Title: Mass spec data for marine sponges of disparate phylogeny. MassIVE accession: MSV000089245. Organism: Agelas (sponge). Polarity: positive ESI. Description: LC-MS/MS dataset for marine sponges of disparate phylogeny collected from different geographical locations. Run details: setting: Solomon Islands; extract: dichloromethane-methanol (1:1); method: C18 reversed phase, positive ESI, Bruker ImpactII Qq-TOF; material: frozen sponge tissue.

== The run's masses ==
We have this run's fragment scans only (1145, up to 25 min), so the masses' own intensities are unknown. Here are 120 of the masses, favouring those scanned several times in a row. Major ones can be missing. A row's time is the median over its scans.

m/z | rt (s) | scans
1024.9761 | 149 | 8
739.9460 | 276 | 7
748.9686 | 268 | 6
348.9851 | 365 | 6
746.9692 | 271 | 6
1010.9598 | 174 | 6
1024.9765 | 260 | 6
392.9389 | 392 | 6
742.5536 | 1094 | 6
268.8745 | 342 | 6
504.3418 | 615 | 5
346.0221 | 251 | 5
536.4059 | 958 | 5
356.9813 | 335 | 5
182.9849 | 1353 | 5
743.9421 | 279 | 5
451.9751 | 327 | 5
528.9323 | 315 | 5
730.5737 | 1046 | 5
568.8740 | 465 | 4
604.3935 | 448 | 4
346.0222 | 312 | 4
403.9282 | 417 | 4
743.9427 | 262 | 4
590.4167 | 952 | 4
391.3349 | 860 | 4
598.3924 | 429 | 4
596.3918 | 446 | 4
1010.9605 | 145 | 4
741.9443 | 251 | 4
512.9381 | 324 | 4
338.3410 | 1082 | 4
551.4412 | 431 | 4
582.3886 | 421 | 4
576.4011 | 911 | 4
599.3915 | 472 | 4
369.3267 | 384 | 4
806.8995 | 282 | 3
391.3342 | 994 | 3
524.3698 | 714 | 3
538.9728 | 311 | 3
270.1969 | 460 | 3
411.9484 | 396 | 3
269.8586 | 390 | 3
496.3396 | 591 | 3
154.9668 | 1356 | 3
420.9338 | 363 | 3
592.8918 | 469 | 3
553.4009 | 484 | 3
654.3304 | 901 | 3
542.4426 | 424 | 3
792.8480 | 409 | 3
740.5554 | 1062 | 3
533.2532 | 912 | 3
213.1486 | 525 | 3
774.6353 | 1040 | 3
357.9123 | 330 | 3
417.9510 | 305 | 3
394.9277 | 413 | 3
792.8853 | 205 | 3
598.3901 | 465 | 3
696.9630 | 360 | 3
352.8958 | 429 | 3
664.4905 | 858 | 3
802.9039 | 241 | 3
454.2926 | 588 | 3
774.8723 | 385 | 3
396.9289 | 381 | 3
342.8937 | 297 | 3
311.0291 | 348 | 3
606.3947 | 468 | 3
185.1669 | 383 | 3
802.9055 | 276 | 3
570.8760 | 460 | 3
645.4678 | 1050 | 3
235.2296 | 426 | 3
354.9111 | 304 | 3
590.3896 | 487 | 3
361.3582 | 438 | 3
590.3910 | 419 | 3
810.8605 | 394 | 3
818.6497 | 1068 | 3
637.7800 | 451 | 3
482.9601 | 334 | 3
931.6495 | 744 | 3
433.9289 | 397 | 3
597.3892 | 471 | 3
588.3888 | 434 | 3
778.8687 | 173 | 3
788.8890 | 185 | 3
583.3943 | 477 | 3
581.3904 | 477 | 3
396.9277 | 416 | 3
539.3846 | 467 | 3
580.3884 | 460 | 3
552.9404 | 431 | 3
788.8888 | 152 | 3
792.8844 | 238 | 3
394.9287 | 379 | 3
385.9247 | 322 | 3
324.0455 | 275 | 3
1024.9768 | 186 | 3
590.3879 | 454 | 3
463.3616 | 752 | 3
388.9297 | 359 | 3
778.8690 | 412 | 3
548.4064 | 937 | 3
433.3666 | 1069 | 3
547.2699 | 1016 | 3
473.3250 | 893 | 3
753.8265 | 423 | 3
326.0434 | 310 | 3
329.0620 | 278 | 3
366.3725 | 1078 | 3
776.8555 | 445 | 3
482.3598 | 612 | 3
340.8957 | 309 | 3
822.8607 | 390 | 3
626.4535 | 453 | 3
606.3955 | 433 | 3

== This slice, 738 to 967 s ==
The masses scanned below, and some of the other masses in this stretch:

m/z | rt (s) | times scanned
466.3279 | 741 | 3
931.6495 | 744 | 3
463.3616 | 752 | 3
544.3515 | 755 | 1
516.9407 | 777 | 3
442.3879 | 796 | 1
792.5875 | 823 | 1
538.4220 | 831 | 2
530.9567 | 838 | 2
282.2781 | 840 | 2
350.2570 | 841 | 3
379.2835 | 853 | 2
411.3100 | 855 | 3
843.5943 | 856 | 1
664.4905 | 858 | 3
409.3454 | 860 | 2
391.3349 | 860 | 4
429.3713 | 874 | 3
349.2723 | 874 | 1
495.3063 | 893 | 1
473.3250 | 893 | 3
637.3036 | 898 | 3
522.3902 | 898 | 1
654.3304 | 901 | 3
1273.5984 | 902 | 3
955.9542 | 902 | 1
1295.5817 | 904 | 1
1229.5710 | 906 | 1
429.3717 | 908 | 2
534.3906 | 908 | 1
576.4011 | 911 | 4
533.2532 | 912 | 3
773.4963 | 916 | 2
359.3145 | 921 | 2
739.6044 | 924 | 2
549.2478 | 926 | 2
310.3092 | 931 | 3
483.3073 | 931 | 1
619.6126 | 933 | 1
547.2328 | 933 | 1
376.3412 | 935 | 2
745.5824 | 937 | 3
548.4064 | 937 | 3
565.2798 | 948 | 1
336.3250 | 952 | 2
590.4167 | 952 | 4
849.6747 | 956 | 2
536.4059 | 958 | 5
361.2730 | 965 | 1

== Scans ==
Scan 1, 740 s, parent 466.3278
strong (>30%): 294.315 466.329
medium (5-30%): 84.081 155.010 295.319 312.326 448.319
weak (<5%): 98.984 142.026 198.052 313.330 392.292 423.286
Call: Composition C23H49NO6P+; not identified further. Class: Glycerophospholipids.
Annotated peaks: m/z 84.081 C5H10N+; m/z 98.984 H4O4P+; m/z 155.010 C3H8O5P+; m/z 198.052 C5H13NO5P+; m/z 294.315 C20H40N+ (C3H9O6P lost); m/z 312.326 C20H42NO+ (C3H7O5P lost); m/z 423.286 C21H44O6P+ (C2H5N lost); m/z 448.319 C23H47NO5P+ (H2O lost); m/z 466.329 precursor

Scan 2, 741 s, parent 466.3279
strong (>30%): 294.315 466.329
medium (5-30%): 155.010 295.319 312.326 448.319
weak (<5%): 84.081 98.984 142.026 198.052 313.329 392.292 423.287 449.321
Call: Composition C23H49NO6P+; not identified further. Class: Glycerophospholipids.
Annotated peaks: m/z 84.081 C5H10N+; m/z 98.984 H4O4P+; m/z 142.026 C2H9NO4P+; m/z 155.010 C3H8O5P+; m/z 294.315 C20H40N+ (C3H9O6P lost); m/z 312.326 C20H42NO+ (C3H7O5P lost); m/z 423.287 C21H44O6P+ (C2H5N lost); m/z 448.319 C23H47NO5P+ (H2O lost); m/z 466.329 precursor

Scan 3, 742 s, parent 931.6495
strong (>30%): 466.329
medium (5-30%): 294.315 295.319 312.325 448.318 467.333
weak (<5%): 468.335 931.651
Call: Best ion formula, uncertain: C46H97N2O12P2+.
Annotated peaks: m/z 294.315 C20H40N+; m/z 312.325 C20H42NO+; m/z 931.651 precursor

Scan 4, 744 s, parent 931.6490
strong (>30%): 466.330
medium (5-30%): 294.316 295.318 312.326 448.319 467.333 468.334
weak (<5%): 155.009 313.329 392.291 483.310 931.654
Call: Best ion formula, uncertain: C46H97N2O12P2+.
Annotated peaks: m/z 294.316 C20H40N+; m/z 312.326 C20H42NO+; m/z 931.654 precursor

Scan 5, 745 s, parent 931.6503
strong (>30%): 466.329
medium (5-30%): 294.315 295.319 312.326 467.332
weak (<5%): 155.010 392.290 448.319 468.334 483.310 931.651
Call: Best ion formula, uncertain: C46H97N2O12P2+.
Annotated peaks: m/z 294.315 C20H40N+; m/z 312.326 C20H42NO+; m/z 931.651 precursor

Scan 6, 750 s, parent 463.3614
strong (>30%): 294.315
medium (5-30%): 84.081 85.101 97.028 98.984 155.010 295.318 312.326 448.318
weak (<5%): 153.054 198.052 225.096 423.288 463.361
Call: Composition C25H51O7+; not identified further. This scan alone may not settle the call.

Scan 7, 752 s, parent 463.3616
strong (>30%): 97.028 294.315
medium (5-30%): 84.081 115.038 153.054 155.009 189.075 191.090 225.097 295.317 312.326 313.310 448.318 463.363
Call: Composition C25H51O7+; not identified further. This scan alone may not settle the call.

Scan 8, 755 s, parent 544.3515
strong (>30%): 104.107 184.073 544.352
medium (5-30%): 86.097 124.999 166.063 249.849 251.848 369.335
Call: Best ion formula, uncertain: C27H56KNO5P+. This ion alone may not settle the call.
Annotated peaks: m/z 86.097 C5H12N+; m/z 104.107 C5H14NO+; m/z 544.352 precursor

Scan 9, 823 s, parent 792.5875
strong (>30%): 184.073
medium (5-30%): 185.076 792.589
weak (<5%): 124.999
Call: Likely the lipid PC O-38:6 (C46H82NO7P, [M+H]+).
Annotated peaks: m/z 184.073 C5H15NO4P+; m/z 792.589 precursor

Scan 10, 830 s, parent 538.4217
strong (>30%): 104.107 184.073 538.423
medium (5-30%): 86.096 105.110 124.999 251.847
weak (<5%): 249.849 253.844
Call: C28H61NO6P+; most likely C28H60NO6P as [M+H]+. No structure assigned. Class: Glycerophospholipids.
Annotated peaks: m/z 86.096 C5H12N+; m/z 104.107 C5H14NO+; m/z 124.999 C2H6O4P+; m/z 184.073 C5H15NO4P+; m/z 538.423 precursor

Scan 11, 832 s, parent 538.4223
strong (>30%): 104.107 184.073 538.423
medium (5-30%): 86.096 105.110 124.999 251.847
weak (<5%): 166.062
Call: C28H61NO6P+; most likely C28H60NO6P as [M+H]+. No structure assigned. Class: Glycerophospholipids.
Annotated peaks: m/z 86.096 C5H12N+; m/z 104.107 C5H14NO+; m/z 124.999 C2H6O4P+; m/z 166.062 C5H13NO3P+; m/z 184.073 C5H15NO4P+; m/z 538.423 precursor

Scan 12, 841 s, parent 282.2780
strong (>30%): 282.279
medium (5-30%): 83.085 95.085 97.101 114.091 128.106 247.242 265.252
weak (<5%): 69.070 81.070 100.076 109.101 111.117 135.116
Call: A weak lead: FA 18:1 amide, C18H35NO, [M+H]+.
Annotated peaks: m/z 69.070 C5H9+; m/z 81.070 C6H9+; m/z 83.085 C6H11+ (C12H25NO lost); m/z 95.085 C7H11+ (C11H25NO lost); m/z 97.101 C7H13+ (C11H23NO lost); m/z 100.076 C5H10NO+ (C13H26 lost); m/z 109.101 C8H13+ (C10H23NO lost); m/z 111.117 C8H15+ (C10H21NO lost); m/z 114.091 C6H12NO+ (C12H24 lost); m/z 128.106 C7H14NO+ (C11H22 lost); m/z 135.116 C10H15+; m/z 247.242 C18H31+ (H2O + NH3 lost); m/z 265.252 C18H33O+ (NH3 lost); m/z 282.279 precursor

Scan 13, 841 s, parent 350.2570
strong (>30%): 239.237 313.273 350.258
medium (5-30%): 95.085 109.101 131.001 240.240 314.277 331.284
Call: Fragments with one fitting formula: 109.101 C8H13+, 95.085 C7H11+.

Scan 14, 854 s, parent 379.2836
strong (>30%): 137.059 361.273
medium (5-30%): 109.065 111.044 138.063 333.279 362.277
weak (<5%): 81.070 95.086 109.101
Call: Composition C23H39O4+; not identified further.
Annotated peaks: m/z 81.070 C6H9+; m/z 95.086 C7H11+; m/z 109.065 C7H9O+; m/z 109.101 C8H13+; m/z 111.044 C6H7O2+; m/z 137.059 C8H9O2+; m/z 333.279 C22H37O2+ (CH2O2 lost); m/z 361.273 C23H37O3+ (H2O lost)

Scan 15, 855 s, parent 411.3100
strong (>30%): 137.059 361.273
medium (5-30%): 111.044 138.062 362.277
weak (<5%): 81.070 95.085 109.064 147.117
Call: Best ion formula, uncertain: C24H43O5+.
Annotated peaks: m/z 95.085 C7H11+; m/z 111.044 C6H7O2+; m/z 137.059 C8H9O2+; m/z 361.273 C23H37O3+

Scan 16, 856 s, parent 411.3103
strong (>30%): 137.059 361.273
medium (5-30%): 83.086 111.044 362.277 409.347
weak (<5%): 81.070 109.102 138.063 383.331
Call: Best ion formula, uncertain: C24H43O5+.
Annotated peaks: m/z 81.070 C6H9+; m/z 83.086 C6H11+; m/z 111.044 C6H7O2+; m/z 137.059 C8H9O2+; m/z 361.273 C23H37O3+

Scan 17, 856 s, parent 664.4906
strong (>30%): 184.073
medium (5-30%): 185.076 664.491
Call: C35H71NO8P+; most likely C35H70NO8P as [M+H]+. No structure assigned. Class: Glycerophospholipids.
Annotated peaks: m/z 184.073 C5H15NO4P+; m/z 664.491 precursor

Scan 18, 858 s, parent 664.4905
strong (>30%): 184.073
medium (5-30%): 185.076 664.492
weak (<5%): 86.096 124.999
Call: Lipid: PC 27:0 (C35H70NO8P, [M+H]+). Only the total of carbons and double bonds is known.
Annotated peaks: m/z 184.073 C5H15NO4P+; m/z 664.492 precursor

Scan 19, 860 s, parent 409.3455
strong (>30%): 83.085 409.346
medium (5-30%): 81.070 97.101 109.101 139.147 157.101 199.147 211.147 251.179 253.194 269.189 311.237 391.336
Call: Composition C29H45O+; not identified further. Class: Steroids and steroid derivatives.
Annotated peaks: m/z 81.070 C6H9+; m/z 83.085 C6H11+; m/z 97.101 C7H13+; m/z 109.101 C8H13+; m/z 139.147 C10H19+; m/z 157.101 C12H13+; m/z 199.147 C15H19+; m/z 211.147 C16H19+ (C13H26O lost); m/z 251.179 C19H23+ (C10H22O lost); m/z 253.194 C19H25+ (C10H20O lost); m/z 269.189 C19H25O+ (C10H20 lost); m/z 311.237 C22H31O+ (C7H14 lost); m/z 391.336 C29H43+ (H2O lost); m/z 409.346 precursor

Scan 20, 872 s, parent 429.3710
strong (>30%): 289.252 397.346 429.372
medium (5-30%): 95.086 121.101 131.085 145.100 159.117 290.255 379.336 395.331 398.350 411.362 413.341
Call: Composition C29H49O2+; not identified further.
Annotated peaks: m/z 95.086 C7H11+; m/z 121.101 C9H13+; m/z 131.085 C10H11+; m/z 145.100 C11H13+; m/z 159.117 C12H15+; m/z 289.252 C20H33O+ (C9H16O lost); m/z 379.336 C28H43+; m/z 395.331 C28H43O+; m/z 397.346 C28H45O+ (CH4O lost); m/z 411.362 C29H47O+ (H2O lost); m/z 413.341 C28H45O2+ (CH4 lost); m/z 429.372 precursor

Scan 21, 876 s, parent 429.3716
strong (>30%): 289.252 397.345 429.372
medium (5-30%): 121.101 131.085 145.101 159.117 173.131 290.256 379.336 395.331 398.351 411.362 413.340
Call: Composition C29H49O2+; not identified further.
Annotated peaks: m/z 121.101 C9H13+; m/z 131.085 C10H11+; m/z 145.101 C11H13+; m/z 159.117 C12H15+; m/z 173.131 C13H17+; m/z 289.252 C20H33O+ (C9H16O lost); m/z 379.336 C28H43+; m/z 395.331 C28H43O+; m/z 397.345 C28H45O+ (CH4O lost); m/z 411.362 C29H47O+ (H2O lost); m/z 413.340 C28H45O2+ (CH4 lost); m/z 429.372 precursor

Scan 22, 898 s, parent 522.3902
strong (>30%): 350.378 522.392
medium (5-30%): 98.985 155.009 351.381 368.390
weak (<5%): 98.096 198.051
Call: A weak lead: LPE O-22:1, C27H56NO6P, [M+H]+. This scan alone may not settle the call.
Annotated peaks: m/z 98.096 C6H12N+; m/z 98.985 H4O4P+; m/z 155.009 C3H8O5P+; m/z 350.378 C24H48N+ (C3H9O6P lost); m/z 368.390 C24H50NO+ (C3H7O5P lost); m/z 522.392 precursor

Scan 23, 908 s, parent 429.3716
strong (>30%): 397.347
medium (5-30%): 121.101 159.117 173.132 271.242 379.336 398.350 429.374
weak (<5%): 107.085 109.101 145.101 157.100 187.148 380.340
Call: Composition C29H49O2+; not identified further.
Annotated peaks: m/z 107.085 C8H11+; m/z 109.101 C8H13+; m/z 121.101 C9H13+; m/z 145.101 C11H13+; m/z 157.100 C12H13+; m/z 159.117 C12H15+; m/z 173.132 C13H17+; m/z 187.148 C14H19+; m/z 271.242 C20H31+ (C9H18O2 lost); m/z 379.336 C28H43+; m/z 397.347 C28H45O+ (CH4O lost); m/z 429.374 precursor

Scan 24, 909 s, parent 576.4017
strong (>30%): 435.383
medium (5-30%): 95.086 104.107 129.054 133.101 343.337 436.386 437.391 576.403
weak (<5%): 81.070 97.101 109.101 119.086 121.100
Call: Composition C30H59NO7P+; not identified further. Class: Glycerophospholipids.
Annotated peaks: m/z 81.070 C6H9+; m/z 95.086 C7H11+; m/z 97.101 C7H13+; m/z 104.107 C5H14NO+; m/z 109.101 C8H13+; m/z 119.086 C9H11+; m/z 121.100 C9H13+; m/z 129.054 C6H9O3+; m/z 133.101 C10H13+; m/z 343.337 C25H43+; m/z 435.383 C28H51O3+ (C2H8NO4P lost); m/z 576.403 precursor

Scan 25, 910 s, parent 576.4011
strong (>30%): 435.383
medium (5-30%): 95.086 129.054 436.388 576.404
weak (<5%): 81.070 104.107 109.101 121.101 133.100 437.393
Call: Composition C30H59NO7P+; not identified further. Class: Glycerophospholipids.
Annotated peaks: m/z 81.070 C6H9+; m/z 95.086 C7H11+; m/z 104.107 C5H14NO+; m/z 121.101 C9H13+; m/z 129.054 C6H9O3+; m/z 435.383 C28H51O3+ (C2H8NO4P lost); m/z 576.404 precursor

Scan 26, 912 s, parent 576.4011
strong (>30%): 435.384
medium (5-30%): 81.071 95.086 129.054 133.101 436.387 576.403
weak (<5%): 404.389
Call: Composition C30H59NO7P+; not identified further. Class: Glycerophospholipids.
Annotated peaks: m/z 81.071 C6H9+; m/z 95.086 C7H11+; m/z 129.054 C6H9O3+; m/z 133.101 C10H13+; m/z 404.389 C27H50NO+ (C3H9O6P lost); m/z 435.384 C28H51O3+ (C2H8NO4P lost); m/z 576.403 precursor

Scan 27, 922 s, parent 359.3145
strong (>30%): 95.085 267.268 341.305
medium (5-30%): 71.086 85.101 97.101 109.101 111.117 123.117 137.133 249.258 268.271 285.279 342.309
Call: Level 3: C21H42O4 | [M+H]+ | MG 18:0 or isomer. Compound class: monoacylglycerol.
Annotated peaks: m/z 71.086 C5H11+; m/z 85.101 C6H13+; m/z 95.085 C7H11+; m/z 97.101 C7H13+; m/z 109.101 C8H13+; m/z 111.117 C8H15+; m/z 123.117 C9H15+; m/z 137.133 C10H17+; m/z 249.258 C18H33+; m/z 267.268 C18H35O+ (C3H8O3 lost); m/z 285.279 C18H37O2+ (C3H6O2 lost); m/z 341.305 C21H41O3+ (H2O lost)

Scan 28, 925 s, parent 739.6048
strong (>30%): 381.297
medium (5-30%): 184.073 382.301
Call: Comes out with scan 27, and the two masses fit one molecule, C21H42O4, as [M+H]+ there and [2M+Na]+ here. So this ion is probably C42H84NaO8+.
Annotated peaks: m/z 381.297 C21H42NaO4+

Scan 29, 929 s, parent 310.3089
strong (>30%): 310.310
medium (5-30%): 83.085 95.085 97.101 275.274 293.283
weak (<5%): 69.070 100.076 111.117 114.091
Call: Likely the lipid FA 20:1 amide (C20H39NO, [M+H]+).
Annotated peaks: m/z 69.070 C5H9+; m/z 83.085 C6H11+; m/z 95.085 C7H11+; m/z 97.101 C7H13+; m/z 100.076 C5H10NO+; m/z 111.117 C8H15+ (C12H25NO lost); m/z 114.091 C6H12NO+ (C14H28 lost); m/z 275.274 C20H35+ (H2O + NH3 lost); m/z 293.283 C20H37O+ (NH3 lost); m/z 310.310 precursor

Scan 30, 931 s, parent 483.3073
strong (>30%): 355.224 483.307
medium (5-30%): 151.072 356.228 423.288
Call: C28H44NaO5+; most likely C28H44O5 as [M+Na]+. No structure assigned.
Annotated peaks: m/z 151.072 C7H12NaO2+; m/z 355.224 C21H32NaO3+ (C7H12O2 lost); m/z 483.307 precursor

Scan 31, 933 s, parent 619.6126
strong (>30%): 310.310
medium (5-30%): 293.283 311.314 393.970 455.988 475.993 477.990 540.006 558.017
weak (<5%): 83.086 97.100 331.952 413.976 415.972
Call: Elutes with scan 29, and together they fit one molecule, C20H39NO, as [M+H]+ there and [2M+H]+ here. That would make the ion C40H79N2O2+.
Annotated peaks: m/z 97.100 C7H13+; m/z 293.283 C20H37O+; m/z 310.310 C20H40NO+

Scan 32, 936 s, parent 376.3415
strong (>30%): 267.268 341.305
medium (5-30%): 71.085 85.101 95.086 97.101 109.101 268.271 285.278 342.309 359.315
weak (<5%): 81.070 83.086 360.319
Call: Level 3: C21H42O4 | [M+NH4]+ | MG 18:0 or isomer. Compound class: monoacylglycerol.
Annotated peaks: m/z 71.085 C5H11+; m/z 81.070 C6H9+; m/z 83.086 C6H11+; m/z 85.101 C6H13+; m/z 95.086 C7H11+; m/z 97.101 C7H13+; m/z 109.101 C8H13+; m/z 285.278 C18H37O2+ (C3H9NO2 lost); m/z 341.305 C21H41O3+ (H2O + NH3 lost)

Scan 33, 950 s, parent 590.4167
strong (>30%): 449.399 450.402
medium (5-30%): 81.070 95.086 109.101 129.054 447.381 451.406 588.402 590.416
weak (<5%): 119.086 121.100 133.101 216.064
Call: Composition C31H61NO7P+; not identified further. Class: Glycerophospholipids.
Annotated peaks: m/z 81.070 C6H9+; m/z 95.086 C7H11+; m/z 109.101 C8H13+; m/z 129.054 C6H9O3+; m/z 133.101 C10H13+; m/z 216.064 C12H10NO3+; m/z 447.381 C29H51O3+; m/z 449.399 C29H53O3+ (C2H8NO4P lost); m/z 590.416 precursor

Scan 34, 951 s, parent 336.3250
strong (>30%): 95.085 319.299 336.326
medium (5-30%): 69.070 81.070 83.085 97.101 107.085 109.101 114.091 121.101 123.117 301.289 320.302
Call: Composition C22H42NO+; not identified further.
Annotated peaks: m/z 69.070 C5H9+; m/z 81.070 C6H9+; m/z 83.085 C6H11+; m/z 95.085 C7H11+; m/z 97.101 C7H13+; m/z 107.085 C8H11+; m/z 109.101 C8H13+; m/z 114.091 C6H12NO+; m/z 121.101 C9H13+; m/z 123.117 C9H15+; m/z 301.289 C22H37+ (H2O + NH3 lost); m/z 319.299 C22H39O+ (NH3 lost); m/z 336.326 precursor

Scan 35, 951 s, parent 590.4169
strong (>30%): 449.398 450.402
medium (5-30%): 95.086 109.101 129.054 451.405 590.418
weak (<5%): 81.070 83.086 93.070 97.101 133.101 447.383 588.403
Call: Composition C31H61NO7P+; not identified further. Class: Glycerophospholipids.
Annotated peaks: m/z 81.070 C6H9+; m/z 83.086 C6H11+; m/z 95.086 C7H11+; m/z 109.101 C8H13+; m/z 129.054 C6H9O3+; m/z 133.101 C10H13+; m/z 449.398 C29H53O3+ (C2H8NO4P lost); m/z 590.418 precursor

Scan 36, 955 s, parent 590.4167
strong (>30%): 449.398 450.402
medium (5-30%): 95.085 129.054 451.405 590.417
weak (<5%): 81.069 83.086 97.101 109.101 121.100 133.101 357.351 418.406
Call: Composition C31H61NO7P+; not identified further. Class: Glycerophospholipids.
Annotated peaks: m/z 81.069 C6H9+; m/z 95.085 C7H11+; m/z 109.101 C8H13+; m/z 129.054 C6H9O3+; m/z 133.101 C10H13+; m/z 357.351 C26H45+; m/z 449.398 C29H53O3+ (C2H8NO4P lost); m/z 590.417 precursor

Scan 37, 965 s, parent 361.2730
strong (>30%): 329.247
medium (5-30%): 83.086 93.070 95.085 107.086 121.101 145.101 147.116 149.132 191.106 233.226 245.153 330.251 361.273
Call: Best ion formula, uncertain: C23H37O3+.
Candidates for C23H36O3 [M+H]+, with the chance of each: CCC(C=CC(C)C1CCC2C3=CC(=O)OC3(OC)CCC21C)C(C)C: 0.16; something else: 0.84
Annotated peaks: m/z 83.086 C6H11+; m/z 93.070 C7H9+; m/z 95.085 C7H11+; m/z 107.086 C8H11+; m/z 121.101 C9H13+; m/z 145.101 C11H13+; m/z 147.116 C11H15+; m/z 149.132 C11H17+; m/z 191.106 C12H15O2+ (C11H22O lost); m/z 233.226 C17H29+ (C6H8O3 lost); m/z 245.153 C16H21O2+ (C7H16O lost); m/z 329.247 C22H33O2+ (CH4O lost); m/z 361.273 precursor

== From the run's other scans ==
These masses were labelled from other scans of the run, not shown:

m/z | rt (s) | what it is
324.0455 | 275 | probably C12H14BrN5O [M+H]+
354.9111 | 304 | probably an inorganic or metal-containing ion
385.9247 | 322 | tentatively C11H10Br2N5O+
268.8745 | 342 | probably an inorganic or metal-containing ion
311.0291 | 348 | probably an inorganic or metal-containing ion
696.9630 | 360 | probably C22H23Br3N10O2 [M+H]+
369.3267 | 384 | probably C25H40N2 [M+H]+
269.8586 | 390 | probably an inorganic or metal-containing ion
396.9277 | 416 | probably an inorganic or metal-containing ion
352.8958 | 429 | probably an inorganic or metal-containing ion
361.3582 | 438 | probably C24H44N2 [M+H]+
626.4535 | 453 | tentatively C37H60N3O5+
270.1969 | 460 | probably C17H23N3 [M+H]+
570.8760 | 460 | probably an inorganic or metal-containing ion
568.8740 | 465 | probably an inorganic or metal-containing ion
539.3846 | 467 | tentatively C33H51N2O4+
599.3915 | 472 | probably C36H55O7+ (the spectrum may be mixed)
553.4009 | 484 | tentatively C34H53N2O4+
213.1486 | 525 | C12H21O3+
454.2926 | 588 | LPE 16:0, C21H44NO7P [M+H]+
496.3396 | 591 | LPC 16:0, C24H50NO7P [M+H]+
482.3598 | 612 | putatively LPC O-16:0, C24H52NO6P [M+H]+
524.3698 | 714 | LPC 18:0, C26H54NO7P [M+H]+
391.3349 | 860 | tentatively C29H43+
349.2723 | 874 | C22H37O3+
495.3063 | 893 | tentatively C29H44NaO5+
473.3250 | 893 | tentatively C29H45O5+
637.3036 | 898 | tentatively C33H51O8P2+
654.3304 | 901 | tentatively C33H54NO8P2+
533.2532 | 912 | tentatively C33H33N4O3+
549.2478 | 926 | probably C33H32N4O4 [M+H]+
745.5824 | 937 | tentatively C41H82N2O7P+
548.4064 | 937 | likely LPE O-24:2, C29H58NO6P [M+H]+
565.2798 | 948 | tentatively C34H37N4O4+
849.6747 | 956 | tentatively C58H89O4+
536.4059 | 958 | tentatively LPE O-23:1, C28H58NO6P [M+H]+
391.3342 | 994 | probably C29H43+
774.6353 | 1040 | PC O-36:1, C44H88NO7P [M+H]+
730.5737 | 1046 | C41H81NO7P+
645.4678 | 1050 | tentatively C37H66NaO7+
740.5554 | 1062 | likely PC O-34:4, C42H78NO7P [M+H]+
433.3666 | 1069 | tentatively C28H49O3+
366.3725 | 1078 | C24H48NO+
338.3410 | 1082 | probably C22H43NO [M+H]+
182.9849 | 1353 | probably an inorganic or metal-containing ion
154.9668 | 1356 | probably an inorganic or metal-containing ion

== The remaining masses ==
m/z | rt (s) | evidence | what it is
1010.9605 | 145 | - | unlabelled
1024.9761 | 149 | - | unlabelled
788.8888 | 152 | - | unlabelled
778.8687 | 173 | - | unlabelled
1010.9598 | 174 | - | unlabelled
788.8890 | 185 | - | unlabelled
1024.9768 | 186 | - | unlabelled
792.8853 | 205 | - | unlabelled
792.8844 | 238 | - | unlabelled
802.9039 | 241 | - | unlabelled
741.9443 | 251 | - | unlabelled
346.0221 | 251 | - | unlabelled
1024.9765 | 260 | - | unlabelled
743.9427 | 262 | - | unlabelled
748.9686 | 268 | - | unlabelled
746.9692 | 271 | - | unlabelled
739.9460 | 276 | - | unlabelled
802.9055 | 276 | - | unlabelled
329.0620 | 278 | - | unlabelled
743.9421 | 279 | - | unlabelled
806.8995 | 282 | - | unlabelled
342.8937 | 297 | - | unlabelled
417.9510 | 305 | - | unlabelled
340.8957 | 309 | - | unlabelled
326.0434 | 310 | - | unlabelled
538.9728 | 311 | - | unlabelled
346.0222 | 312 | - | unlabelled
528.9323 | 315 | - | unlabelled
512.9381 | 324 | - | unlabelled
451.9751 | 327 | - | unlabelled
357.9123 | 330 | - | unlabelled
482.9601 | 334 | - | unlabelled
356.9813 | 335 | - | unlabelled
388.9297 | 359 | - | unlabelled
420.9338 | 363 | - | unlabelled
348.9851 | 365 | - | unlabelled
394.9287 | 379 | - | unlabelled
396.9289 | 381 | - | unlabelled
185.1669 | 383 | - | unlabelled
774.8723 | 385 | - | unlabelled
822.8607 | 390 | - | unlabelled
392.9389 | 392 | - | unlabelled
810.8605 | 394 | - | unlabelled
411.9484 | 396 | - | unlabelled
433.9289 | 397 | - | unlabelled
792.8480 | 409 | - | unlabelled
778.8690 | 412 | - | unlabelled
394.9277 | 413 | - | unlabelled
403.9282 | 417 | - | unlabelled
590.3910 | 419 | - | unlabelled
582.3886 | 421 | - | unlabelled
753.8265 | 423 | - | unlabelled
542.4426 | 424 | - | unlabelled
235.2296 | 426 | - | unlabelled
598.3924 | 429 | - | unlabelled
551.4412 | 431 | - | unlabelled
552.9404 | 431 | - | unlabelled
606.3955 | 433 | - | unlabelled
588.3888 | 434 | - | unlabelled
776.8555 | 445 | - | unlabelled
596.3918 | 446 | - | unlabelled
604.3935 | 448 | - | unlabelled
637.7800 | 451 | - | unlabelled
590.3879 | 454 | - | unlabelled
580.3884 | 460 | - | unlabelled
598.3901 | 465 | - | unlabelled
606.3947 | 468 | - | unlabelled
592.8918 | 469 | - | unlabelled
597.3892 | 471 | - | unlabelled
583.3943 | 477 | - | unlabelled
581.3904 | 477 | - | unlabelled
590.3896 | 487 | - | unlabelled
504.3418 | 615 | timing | probably [M+Na]+ of the molecule that gives 482.3598 (putatively LPC O-16:0)
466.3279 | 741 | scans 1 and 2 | C23H49NO6P+
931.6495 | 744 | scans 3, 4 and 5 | tentatively C46H97N2O12P2+
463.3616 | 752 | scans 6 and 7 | probably C25H51O7+
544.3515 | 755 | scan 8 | tentatively C27H56KNO5P+
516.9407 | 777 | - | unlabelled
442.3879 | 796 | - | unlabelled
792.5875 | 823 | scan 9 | likely PC O-38:6, C46H82NO7P [M+H]+
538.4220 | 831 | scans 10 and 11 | probably C28H60NO6P [M+H]+
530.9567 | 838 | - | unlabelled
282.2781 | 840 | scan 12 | tentatively FA 18:1 amide, C18H35NO [M+H]+, usually a lab contaminant
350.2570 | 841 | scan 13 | unlabelled
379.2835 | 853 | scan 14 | C23H39O4+
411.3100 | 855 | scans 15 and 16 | tentatively C24H43O5+
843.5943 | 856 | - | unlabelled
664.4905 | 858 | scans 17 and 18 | PC 27:0, C35H70NO8P [M+H]+
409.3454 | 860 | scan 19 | C29H45O+
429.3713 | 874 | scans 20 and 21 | C29H49O2+
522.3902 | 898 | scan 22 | tentatively LPE O-22:1, C27H56NO6P [M+H]+
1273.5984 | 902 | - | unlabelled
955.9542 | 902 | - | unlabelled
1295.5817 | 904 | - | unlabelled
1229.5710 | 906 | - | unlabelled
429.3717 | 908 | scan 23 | C29H49O2+
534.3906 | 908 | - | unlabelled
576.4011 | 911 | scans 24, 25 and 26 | C30H59NO7P+
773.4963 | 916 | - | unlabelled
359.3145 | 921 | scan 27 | tentatively MG 18:0 or an isomer, C21H42O4 [M+H]+
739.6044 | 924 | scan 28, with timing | probably [2M+Na]+ of the molecule that gives 359.3145 (tentatively MG 18:0 or an isomer)
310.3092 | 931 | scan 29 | likely FA 20:1 amide, C20H39NO [M+H]+, usually a lab contaminant
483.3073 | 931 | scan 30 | probably C28H44O5 [M+Na]+
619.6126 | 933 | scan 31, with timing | probably [2M+H]+ of the molecule that gives 310.3092 (likely FA 20:1 amide), usually a lab contaminant
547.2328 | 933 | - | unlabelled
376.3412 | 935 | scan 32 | tentatively MG 18:0 or an isomer, C21H42O4 [M+NH4]+
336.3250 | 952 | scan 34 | C22H42NO+
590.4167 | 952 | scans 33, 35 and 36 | C31H61NO7P+
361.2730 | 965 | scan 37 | tentatively C23H37O3+
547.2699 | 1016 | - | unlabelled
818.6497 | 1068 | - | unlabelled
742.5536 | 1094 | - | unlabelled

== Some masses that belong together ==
- At 612 s, 2 masses probably come from one molecule, putatively LPC O-16:0 (C24H52NO6P): 482.3598 [M+H]+ and 504.3418 [M+Na]+.
- At 921 s, 2 masses probably come from one molecule, tentatively MG 18:0 or an isomer (C21H42O4): 359.3145 [M+H]+ and 739.6044 [2M+Na]+.
- At 931 s, 2 masses probably come from one molecule, likely FA 20:1 amide (C20H39NO), usually a lab contaminant: 310.3092 [M+H]+ and 619.6126 [2M+H]+.